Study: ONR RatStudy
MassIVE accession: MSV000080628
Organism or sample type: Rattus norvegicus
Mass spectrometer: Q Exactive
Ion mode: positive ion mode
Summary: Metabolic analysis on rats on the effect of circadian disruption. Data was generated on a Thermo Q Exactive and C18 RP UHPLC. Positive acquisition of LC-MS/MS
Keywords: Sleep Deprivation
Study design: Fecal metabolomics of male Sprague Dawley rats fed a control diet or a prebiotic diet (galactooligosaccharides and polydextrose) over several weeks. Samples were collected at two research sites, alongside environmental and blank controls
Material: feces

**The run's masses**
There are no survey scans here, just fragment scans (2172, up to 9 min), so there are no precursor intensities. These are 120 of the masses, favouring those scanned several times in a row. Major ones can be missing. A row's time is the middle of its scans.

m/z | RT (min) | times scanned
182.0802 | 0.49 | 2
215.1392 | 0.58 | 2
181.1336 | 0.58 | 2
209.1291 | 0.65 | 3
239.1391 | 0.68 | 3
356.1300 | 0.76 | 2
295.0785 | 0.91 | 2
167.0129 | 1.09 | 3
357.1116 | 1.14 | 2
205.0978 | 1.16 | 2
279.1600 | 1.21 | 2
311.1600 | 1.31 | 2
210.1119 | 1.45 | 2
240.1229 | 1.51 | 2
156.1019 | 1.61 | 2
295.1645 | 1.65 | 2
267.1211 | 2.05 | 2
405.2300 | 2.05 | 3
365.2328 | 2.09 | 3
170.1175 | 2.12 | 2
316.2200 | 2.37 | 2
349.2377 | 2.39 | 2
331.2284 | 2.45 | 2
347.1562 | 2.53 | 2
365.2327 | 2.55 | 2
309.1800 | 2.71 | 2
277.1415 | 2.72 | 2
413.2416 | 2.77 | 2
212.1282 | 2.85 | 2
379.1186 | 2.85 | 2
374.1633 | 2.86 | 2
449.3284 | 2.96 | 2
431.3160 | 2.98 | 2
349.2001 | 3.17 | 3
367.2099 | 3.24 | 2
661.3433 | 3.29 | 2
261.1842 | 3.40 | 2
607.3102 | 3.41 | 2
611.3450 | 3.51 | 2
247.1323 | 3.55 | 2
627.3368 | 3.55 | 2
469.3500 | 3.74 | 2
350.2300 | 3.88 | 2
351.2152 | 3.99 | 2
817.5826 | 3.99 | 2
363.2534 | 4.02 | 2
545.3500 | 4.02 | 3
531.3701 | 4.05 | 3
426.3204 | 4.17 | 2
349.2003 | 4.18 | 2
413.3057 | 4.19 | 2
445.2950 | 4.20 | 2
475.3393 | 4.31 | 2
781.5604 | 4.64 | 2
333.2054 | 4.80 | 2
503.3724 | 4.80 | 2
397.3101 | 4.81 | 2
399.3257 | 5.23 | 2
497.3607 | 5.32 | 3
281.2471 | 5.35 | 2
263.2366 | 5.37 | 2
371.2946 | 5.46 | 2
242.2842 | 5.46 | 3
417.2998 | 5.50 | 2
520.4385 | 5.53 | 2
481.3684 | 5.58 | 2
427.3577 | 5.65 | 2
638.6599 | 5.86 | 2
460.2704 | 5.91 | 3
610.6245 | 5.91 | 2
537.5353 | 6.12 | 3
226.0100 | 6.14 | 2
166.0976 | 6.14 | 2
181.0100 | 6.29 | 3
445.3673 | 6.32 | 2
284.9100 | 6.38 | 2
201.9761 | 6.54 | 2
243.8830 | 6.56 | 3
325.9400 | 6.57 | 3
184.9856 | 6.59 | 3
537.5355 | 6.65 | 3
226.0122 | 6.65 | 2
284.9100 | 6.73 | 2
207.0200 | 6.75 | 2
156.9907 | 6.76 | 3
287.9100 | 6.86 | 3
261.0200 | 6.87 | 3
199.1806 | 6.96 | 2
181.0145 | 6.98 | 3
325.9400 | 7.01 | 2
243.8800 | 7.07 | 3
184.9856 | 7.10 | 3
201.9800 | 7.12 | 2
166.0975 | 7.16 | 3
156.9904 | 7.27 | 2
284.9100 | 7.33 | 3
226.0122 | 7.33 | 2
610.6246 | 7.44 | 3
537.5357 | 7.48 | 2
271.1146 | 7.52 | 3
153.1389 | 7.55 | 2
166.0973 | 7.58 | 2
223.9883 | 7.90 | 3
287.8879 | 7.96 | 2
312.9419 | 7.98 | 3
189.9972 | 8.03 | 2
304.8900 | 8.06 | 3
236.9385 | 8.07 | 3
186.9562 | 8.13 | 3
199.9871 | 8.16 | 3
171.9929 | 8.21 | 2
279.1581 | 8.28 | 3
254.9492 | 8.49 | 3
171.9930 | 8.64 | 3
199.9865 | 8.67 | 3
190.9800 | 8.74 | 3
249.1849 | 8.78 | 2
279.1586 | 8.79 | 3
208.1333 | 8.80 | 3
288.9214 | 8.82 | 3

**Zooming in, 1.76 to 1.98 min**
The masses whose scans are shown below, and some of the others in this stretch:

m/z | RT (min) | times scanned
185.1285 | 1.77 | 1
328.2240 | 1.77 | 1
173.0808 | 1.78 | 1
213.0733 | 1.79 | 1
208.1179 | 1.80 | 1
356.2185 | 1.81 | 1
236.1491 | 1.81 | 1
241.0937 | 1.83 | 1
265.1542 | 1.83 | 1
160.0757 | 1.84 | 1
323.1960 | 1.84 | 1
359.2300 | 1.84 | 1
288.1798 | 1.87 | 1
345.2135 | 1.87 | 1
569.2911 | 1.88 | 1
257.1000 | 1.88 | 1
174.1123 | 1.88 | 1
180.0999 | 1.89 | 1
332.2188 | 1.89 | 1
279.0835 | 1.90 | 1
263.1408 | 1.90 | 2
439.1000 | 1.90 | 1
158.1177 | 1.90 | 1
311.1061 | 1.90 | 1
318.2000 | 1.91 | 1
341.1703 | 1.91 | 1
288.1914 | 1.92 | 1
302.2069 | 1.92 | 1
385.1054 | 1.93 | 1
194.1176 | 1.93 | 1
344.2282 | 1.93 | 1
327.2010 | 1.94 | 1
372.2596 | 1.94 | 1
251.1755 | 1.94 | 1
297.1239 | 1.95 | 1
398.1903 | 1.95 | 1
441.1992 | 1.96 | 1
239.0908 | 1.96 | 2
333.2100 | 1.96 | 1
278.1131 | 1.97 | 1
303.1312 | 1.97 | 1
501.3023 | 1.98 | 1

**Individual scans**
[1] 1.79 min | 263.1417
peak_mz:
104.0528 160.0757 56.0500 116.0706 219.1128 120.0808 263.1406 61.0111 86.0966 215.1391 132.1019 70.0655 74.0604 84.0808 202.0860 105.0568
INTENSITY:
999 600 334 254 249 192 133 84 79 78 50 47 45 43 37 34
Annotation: Likely formula C11H22N2O3S ([M+H]+, ion C11H23N2O3S+). Confidence 0.97.
Structure candidates for C11H22N2O3S [M+H]+, most likely first: methionylisoleucine, CCC(C)C(NC(=O)C(N)CCSC)C(=O)O, p=0.18; Met-Leu, CSCCC(N)C(=O)NC(CC(C)C)C(=O)O, p=0.06; something else, p=0.76
Fragment ions: 56.0500: C3H6N+; 61.0111: C2H5S+; 70.0655: C4H8N+; 74.0604: C3H8NO+; 84.0808: C5H10N+; 86.0966: C5H12N+; 104.0528: C4H10NS+; 116.0706: C5H10NO2+; 120.0808: C8H10N+; 132.1019: C6H14NO2+; 215.1391: C10H19N2O3+ (CH4S lost); 263.1406: precursor

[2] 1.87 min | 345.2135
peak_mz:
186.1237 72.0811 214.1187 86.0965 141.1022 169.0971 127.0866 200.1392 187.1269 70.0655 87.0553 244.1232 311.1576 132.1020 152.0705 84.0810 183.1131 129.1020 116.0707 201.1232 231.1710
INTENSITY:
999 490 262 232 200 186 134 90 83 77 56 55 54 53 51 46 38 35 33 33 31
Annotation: Likely formula C15H28N4O5 ([M+H]+, ion C15H29N4O5+). Confidence 0.98.
Structure candidates for C15H28N4O5 [M+H]+, most likely first: Asn-Val-Ile, CCC(C)C(NC(=O)C(NC(=O)C(N)CC(N)=O)C(C)C)C(=O)O, p=0.11; Asn-Val-Leu, CC(C)CC(NC(=O)C(NC(=O)C(N)CC(N)=O)C(C)C)C(=O)O, p=0.05; something else, p=0.84
Fragment ions: 70.0655: C4H8N+; 72.0811: C4H10N+; 84.0810: C5H10N+; 86.0965: C5H12N+; 87.0553: C3H7N2O+; 127.0866: C6H11N2O+; 132.1020: C6H14NO2+; 141.1022: C7H13N2O+; 152.0705: C8H10NO2+; 169.0971: C8H13N2O2+; 186.1237: C8H16N3O2+; 200.1392: C9H18N3O2+; 214.1187: C9H16N3O3+

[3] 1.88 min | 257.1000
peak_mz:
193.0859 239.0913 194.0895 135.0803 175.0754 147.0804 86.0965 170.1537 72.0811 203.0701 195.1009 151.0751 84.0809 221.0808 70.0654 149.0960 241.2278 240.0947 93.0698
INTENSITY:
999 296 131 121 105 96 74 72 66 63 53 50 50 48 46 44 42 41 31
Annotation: Likely formula C12H16O6 ([M+H]+, ion C12H17O6+). Confidence 0.83.
Fragment ions: 135.0803: C9H11O+; 147.0804: C10H11O+; 149.0960: C10H13O+; 151.0751: C9H11O2+; 175.0754: C11H11O2+; 193.0859: C11H13O3+ (CH2O2 + H2O lost); 195.1009: C11H15O3+ (CH2O3 lost); 203.0701: C12H11O3+ (3 H2O lost); 221.0808: C12H13O4+ (2 H2O lost); 239.0913: C12H15O5+ (H2O lost)

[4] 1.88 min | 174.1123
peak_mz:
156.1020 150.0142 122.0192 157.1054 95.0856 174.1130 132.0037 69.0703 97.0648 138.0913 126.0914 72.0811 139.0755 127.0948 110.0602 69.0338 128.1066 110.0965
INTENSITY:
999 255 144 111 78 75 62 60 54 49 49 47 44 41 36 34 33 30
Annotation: The ion is C8H16NO3+. Confidence 0.99.
Fragment ions: 69.0703: C5H9+; 72.0811: C4H10N+; 95.0856: C7H11+ (CH5NO3 lost); 97.0648: C6H9O+ (C2H7NO2 lost); 126.0914: C7H12NO+ (CH4O2 lost); 138.0913: C8H12NO+ (2 H2O lost); 139.0755: C8H11O2+ (H2O + NH3 lost); 156.1020: C8H14NO2+ (H2O lost); 174.1130: precursor

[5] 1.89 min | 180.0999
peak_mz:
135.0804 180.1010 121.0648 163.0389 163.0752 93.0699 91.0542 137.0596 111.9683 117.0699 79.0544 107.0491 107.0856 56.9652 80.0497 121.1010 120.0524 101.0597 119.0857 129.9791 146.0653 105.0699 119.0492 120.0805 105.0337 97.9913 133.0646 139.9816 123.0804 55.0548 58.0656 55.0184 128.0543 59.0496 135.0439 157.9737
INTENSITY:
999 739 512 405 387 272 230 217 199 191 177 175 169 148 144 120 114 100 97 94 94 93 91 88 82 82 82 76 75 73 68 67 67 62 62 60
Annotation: Low-mass fragments fit 120.0805 C8H10N+, 93.0699 C7H9+, 91.0542 C7H7+, 59.0496 C3H7O+, 58.0656 C3H8N+, 55.0548 C4H7+, 55.0184 C3H3O+. No confident formula. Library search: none.

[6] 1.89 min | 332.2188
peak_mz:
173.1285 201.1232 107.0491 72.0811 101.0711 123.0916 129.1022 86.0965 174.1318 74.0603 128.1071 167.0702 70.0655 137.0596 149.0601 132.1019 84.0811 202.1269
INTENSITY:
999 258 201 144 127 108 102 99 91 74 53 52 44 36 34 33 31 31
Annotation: Likely formula C15H29N3O5 ([M+H]+, ion C15H30N3O5+). Confidence 0.93.
Structure candidates for C15H29N3O5 [M+H]+, most likely first: Thr-Val-Leu, CC(C)CC(NC(=O)C(NC(=O)C(N)C(C)O)C(C)C)C(=O)O, p=0.20; Thr-Val-Ile, CCC(C)C(NC(=O)C(NC(=O)C(N)C(C)O)C(C)C)C(=O)O, p=0.14; something else, p=0.66
Fragment ions: 70.0655: C4H8N+; 72.0811: C4H10N+; 74.0603: C3H8NO+; 86.0965: C5H12N+; 101.0711: C4H9N2O+; 107.0491: C7H7O+; 123.0916: C7H11N2+; 128.1071: C7H14NO+; 129.1022: C6H13N2O+; 167.0702: C9H11O3+; 173.1285: C8H17N2O2+; 201.1232: C9H17N2O3+

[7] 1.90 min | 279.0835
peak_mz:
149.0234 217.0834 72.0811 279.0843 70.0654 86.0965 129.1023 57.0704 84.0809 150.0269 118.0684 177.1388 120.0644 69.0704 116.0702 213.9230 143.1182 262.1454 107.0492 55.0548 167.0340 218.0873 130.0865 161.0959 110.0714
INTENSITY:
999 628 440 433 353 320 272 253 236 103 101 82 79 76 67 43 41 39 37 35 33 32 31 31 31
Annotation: Appears at about the same time as scan 3, and together they fit one molecule, C12H16O6, as [M+H]+ there and [M+Na]+ here. Without that clue: Low-mass fragments fit 120.0644 C4H10NO3+, 116.0702 C5H10NO2+, 86.0965 C5H12N+, 84.0809 C5H10N+, 72.0811 C4H10N+, 70.0654 C4H8N+, 69.0704 C5H9+, 57.0704 C4H9+. Ranked ion formulas (unconfirmed): C10H19N2O3S2+ 0.43. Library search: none.

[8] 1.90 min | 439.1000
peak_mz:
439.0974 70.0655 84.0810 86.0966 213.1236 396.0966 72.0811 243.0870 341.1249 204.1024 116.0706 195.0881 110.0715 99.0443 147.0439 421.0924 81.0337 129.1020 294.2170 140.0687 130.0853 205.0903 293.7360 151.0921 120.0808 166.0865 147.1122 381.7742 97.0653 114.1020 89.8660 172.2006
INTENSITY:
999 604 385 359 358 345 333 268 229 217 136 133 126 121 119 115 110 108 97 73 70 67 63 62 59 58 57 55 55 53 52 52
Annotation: Neutral losses: HNCO to 396.0966, H3PO4 to 341.1249. Low-mass fragments fit 147.1122 C6H15N2O2+, 120.0808 C8H10N+, 116.0706 C5H10NO2+, 114.1020 C5H12N3+, 86.0966 C5H12N+, 84.0810 C5H10N+, 72.0811 C4H10N+, 70.0655 C4H8N+. Ranked ion formulas (unconfirmed): C17H20N4O8P+ 0.42. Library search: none.

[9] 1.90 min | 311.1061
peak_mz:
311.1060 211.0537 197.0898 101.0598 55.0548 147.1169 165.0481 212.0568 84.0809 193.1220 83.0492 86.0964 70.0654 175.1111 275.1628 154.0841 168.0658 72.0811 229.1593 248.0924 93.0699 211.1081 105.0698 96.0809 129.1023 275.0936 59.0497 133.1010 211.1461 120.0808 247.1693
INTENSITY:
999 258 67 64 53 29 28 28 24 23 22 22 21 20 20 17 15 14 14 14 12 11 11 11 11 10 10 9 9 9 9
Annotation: Neutral losses: C6H10O4 to 165.0481. Low-mass fragments fit 147.1169 C11H15+, 86.0964 C5H12N+, 84.0809 C5H10N+, 72.0811 C4H10N+, 70.0654 C4H8N+, 55.0548 C4H7+. Ranked ion formulas (unconfirmed): C14H19N2O4S+ 0.22. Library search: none.

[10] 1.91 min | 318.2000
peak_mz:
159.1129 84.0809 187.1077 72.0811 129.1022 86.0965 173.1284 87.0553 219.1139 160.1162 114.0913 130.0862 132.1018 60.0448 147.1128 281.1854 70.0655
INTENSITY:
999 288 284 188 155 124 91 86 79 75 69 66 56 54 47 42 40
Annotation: Likely formula C14H27N3O5 ([M+H]+, ion C14H28N3O5+). Confidence 0.95.
Structure candidates for C14H27N3O5 [M+H]+, most likely first: Ser-Val-Ile, CCC(C)C(NC(=O)C(NC(=O)C(N)CO)C(C)C)C(=O)O, p=0.20; Ser-Val-Leu, CC(C)CC(NC(=O)C(NC(=O)C(N)CO)C(C)C)C(=O)O, p=0.15; Ser-Leu-Val, CC(C)CC(NC(=O)C(N)CO)C(=O)NC(C(=O)O)C(C)C, p=0.07; something else, p=0.58
Fragment ions: 60.0448: C2H6NO+; 72.0811: C4H10N+; 84.0809: C5H10N+; 86.0965: C5H12N+; 87.0553: C3H7N2O+; 114.0913: C6H12NO+; 129.1022: C6H13N2O+; 130.0862: C6H12NO2+; 132.1018: C6H14NO2+; 147.1128: C6H15N2O2+; 159.1129: C7H15N2O2+; 173.1284: C8H17N2O2+; 187.1077: C8H15N2O3+; 219.1139: C12H15N2O2+

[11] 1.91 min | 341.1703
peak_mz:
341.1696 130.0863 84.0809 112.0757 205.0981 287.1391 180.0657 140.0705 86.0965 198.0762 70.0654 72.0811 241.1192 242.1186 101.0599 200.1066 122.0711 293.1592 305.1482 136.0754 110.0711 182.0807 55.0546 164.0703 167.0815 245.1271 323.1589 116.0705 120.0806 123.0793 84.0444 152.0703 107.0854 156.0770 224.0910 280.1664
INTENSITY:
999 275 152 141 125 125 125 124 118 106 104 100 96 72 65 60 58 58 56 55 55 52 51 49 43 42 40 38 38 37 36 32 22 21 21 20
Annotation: Best ion formula, uncertain: C16H25N2O6+. Confidence 0.52.
Fragment ions: 55.0546: C4H7+; 70.0654: C4H8N+; 72.0811: C4H10N+; 84.0444: C4H6NO+; 84.0809: C5H10N+; 86.0965: C5H12N+; 101.0599: C5H9O2+; 107.0854: C8H11+; 112.0757: C6H10NO+; 116.0705: C5H10NO2+; 120.0806: C8H10N+; 123.0793: C8H11O+; 130.0863: C6H12NO2+; 136.0754: C8H10NO+; 140.0705: C7H10NO2+; 152.0703: C8H10NO2+; 164.0703: C9H10NO2+; 167.0815: C8H11N2O2+; 180.0657: C9H10NO3+; 182.0807: C9H12NO3+; 198.0762: C9H12NO4+; 200.1066: C13H14NO+; 205.0981: C11H13N2O2+; 224.0910: C11H14NO4+; 241.1192: C11H17N2O4+; 242.1186: C15H16NO2+; 245.1271: C14H17N2O2+; 287.1391: C16H19N2O3+ (3 H2O lost); 305.1482: C16H21N2O4+ (2 H2O lost); 323.1589: C16H23N2O5+ (H2O lost); 341.1696: precursor

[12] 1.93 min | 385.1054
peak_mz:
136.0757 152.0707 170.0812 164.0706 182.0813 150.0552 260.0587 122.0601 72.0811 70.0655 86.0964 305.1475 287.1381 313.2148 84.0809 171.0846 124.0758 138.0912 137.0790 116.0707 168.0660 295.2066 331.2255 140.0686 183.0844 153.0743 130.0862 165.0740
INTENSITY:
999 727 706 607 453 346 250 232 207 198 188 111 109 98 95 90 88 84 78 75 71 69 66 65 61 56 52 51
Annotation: Neutral losses: SO3 to 305.1475. Low-mass fragments fit 116.0707 C5H10NO2+, 86.0964 C5H12N+, 84.0809 C5H10N+, 72.0811 C4H10N+, 70.0655 C4H8N+. Ranked ion formulas (unconfirmed): C16H21N2O7S+ 0.18. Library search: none.

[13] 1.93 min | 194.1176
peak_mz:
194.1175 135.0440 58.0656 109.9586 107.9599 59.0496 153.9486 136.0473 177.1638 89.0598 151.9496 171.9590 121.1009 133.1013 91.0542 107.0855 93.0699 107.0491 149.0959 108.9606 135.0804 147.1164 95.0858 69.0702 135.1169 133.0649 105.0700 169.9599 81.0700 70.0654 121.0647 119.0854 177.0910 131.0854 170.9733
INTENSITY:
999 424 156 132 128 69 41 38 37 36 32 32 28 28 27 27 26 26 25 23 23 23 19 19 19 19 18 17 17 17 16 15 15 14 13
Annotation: Likely formula C11H15NO2 ([M+H]+, ion C11H16NO2+). Confidence 0.87.
Fragment ions: 58.0656: C3H8N+; 59.0496: C3H7O+; 69.0702: C5H9+; 81.0700: C6H9+; 91.0542: C7H7+; 93.0699: C7H9+; 95.0858: C7H11+ (C4H5NO2 lost); 105.0700: C8H9+ (C3H7NO2 lost); 107.0491: C7H7O+ (C4H9NO lost); 107.0855: C8H11+ (C3H5NO2 lost); 133.0649: C9H9O+ (C2H7NO lost); 133.1013: C10H13+ (CH3NO2 lost); 135.0440: C8H7O2+ (C3H9N lost); 135.0804: C9H11O+ (C2H5NO lost); 135.1169: C10H15+ (CHNO2 lost); 149.0959: C10H13O+ (CH3NO lost); 194.1175: precursor

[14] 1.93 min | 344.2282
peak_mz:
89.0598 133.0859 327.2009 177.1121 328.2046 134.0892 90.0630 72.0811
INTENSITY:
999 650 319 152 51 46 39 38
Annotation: Tentatively heptaethylene glycol, OCCOCCOCCOCCOCCOCCOCCO (C14H30O8, [M+NH4]+). Confidence 0.70.
Structure candidates for C14H30O8 [M+NH4]+, most likely first: heptaethylene glycol, OCCOCCOCCOCCOCCOCCOCCO, p=0.70; something else, p=0.30
Fragment ions: 89.0598: C4H9O2+; 133.0859: C6H13O3+; 177.1121: C8H17O4+; 327.2009: C14H31O8+ (NH3 lost)

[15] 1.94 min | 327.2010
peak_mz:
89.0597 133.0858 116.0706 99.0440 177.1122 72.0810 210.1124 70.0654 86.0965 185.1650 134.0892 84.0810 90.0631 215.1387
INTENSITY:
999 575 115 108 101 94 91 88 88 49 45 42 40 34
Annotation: Comes out with scan 14, and the two masses fit one molecule, C14H30O8, as [M+NH4]+ there and [M+H]+ here. heptaethylene glycol, OCCOCCOCCOCCOCCOCCOCCO; C14H30O8, [M+H]+. No standard was run. A better scan would help confirm this. Confidence 0.92.
Structure candidates for C14H30O8 [M+H]+, most likely first: heptaethylene glycol, OCCOCCOCCOCCOCCOCCOCCO, p=0.92; something else, p=0.08
Fragment ions: 89.0597: C4H9O2+ (piece *CCOCCO); 99.0440: C5H7O2+; 133.0858: C6H13O3+ (piece *CCOCCOCCO); 177.1122: C8H17O4+ (piece *CCOCCOCCOCCO)

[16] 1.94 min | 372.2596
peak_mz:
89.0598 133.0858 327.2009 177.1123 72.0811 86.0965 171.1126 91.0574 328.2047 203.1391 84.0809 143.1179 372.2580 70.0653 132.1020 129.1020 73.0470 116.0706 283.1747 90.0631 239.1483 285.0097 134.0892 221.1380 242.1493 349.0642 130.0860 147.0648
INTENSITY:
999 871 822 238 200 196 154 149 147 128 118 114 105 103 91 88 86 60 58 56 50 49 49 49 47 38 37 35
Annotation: Best ion formula, uncertain: C16H38NO8+. Confidence 0.87. Class: Organooxygen compounds.
Fragment ions: 89.0598: C4H9O2+; 133.0858: C6H13O3+; 177.1123: C8H17O4+; 239.1483: C10H23O6+; 283.1747: C12H27O7+ (C4H11NO lost); 327.2009: C14H31O8+ (C2H7N lost); 372.2580: precursor

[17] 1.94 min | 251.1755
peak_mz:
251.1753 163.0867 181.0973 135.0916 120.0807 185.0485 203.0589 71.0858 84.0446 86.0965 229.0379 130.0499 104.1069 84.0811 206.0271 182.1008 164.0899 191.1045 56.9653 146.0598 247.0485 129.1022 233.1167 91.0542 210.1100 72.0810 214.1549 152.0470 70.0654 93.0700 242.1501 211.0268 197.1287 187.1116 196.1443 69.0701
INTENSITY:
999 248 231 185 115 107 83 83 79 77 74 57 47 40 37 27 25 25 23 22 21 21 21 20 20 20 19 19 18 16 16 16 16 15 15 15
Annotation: Likely formula C14H22N2O2 ([M+H]+, ion C14H23N2O2+). Confidence 0.82.
Fragment ions: 69.0701: C5H9+; 70.0654: C4H8N+; 71.0858: C5H11+; 72.0810: C4H10N+; 84.0446: C4H6NO+; 84.0811: C5H10N+; 86.0965: C5H12N+; 91.0542: C7H7+; 93.0700: C7H9+; 104.1069: C5H14NO+; 120.0807: C8H10N+; 129.1022: C6H13N2O+; 135.0916: C8H11N2+; 163.0867: C9H11N2O+ (C5H12O lost); 181.0973: C9H13N2O2+ (C5H10 lost); 187.1116: C13H15O+; 197.1287: C10H17N2O2+ (C4H6 lost); 251.1753: precursor

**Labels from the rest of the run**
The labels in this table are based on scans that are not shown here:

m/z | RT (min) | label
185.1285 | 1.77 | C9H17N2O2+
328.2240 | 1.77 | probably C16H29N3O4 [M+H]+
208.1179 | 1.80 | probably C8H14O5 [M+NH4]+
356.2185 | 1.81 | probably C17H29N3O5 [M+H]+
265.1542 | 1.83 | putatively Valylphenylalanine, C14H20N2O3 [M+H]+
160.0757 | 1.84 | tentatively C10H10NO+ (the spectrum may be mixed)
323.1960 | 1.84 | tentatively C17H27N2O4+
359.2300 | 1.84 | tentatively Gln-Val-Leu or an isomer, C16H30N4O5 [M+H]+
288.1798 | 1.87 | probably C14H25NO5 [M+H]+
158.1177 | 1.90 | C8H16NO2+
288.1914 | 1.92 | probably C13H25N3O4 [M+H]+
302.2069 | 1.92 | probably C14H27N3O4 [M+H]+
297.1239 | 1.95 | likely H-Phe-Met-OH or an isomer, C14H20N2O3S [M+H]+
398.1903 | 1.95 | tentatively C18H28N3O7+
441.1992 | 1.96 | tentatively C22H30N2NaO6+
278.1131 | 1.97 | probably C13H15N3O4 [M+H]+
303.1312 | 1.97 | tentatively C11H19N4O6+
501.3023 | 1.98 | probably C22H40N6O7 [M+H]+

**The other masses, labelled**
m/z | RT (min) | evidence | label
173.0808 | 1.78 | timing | probably [M+H-H2O]+ of the molecule that gives 208.1179 (C8H14O5)
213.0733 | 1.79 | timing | probably [M+Na]+ of the molecule that gives 208.1179 (C8H14O5)
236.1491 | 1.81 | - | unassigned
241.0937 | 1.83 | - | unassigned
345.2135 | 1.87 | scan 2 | probably C15H28N4O5 [M+H]+
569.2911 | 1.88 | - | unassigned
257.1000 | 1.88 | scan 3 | probably C12H16O6 [M+H]+
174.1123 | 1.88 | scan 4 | C8H16NO3+
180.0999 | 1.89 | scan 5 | unassigned
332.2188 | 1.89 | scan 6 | probably C15H29N3O5 [M+H]+
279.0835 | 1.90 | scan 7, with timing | probably [M+Na]+ of the molecule that gives 257.1000 (C12H16O6)
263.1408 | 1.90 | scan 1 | probably C11H22N2O3S [M+H]+
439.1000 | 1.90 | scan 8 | unassigned
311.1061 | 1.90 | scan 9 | unassigned
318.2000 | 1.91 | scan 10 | probably C14H27N3O5 [M+H]+
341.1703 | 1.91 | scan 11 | tentatively C16H25N2O6+
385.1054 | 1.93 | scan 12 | unassigned
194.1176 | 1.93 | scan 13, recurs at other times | probably C11H15NO2 [M+H]+ (perhaps background, or a peak's tail)
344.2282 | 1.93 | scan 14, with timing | probably [M+NH4]+ of the molecule that gives 327.2010 (likely heptaethylene glycol), usually a lab contaminant
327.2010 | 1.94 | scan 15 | likely heptaethylene glycol, C14H30O8 [M+H]+, usually a lab contaminant
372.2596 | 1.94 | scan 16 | tentatively C16H38NO8+, in a PEG-type series, so probably a contaminant
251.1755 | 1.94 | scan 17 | probably C14H22N2O2 [M+H]+
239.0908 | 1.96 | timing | probably [M+H-H2O]+ of the molecule that gives 257.1000 (C12H16O6)
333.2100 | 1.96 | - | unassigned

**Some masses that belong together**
- At 1.80 min, 3 masses probably come from one molecule, C8H14O5: 208.1179 [M+NH4]+, 213.0733 [M+Na]+ and 173.0808 [M+H-H2O]+.
- At 1.88 min, 3 masses probably come from one molecule, C12H16O6: 257.1000 [M+H]+, 279.0835 [M+Na]+ and 239.0908 [M+H-H2O]+.
- At 1.94 min, 2 masses probably come from one molecule, likely heptaethylene glycol (C14H30O8), usually a lab contaminant: 327.2010 [M+H]+ and 344.2282 [M+NH4]+.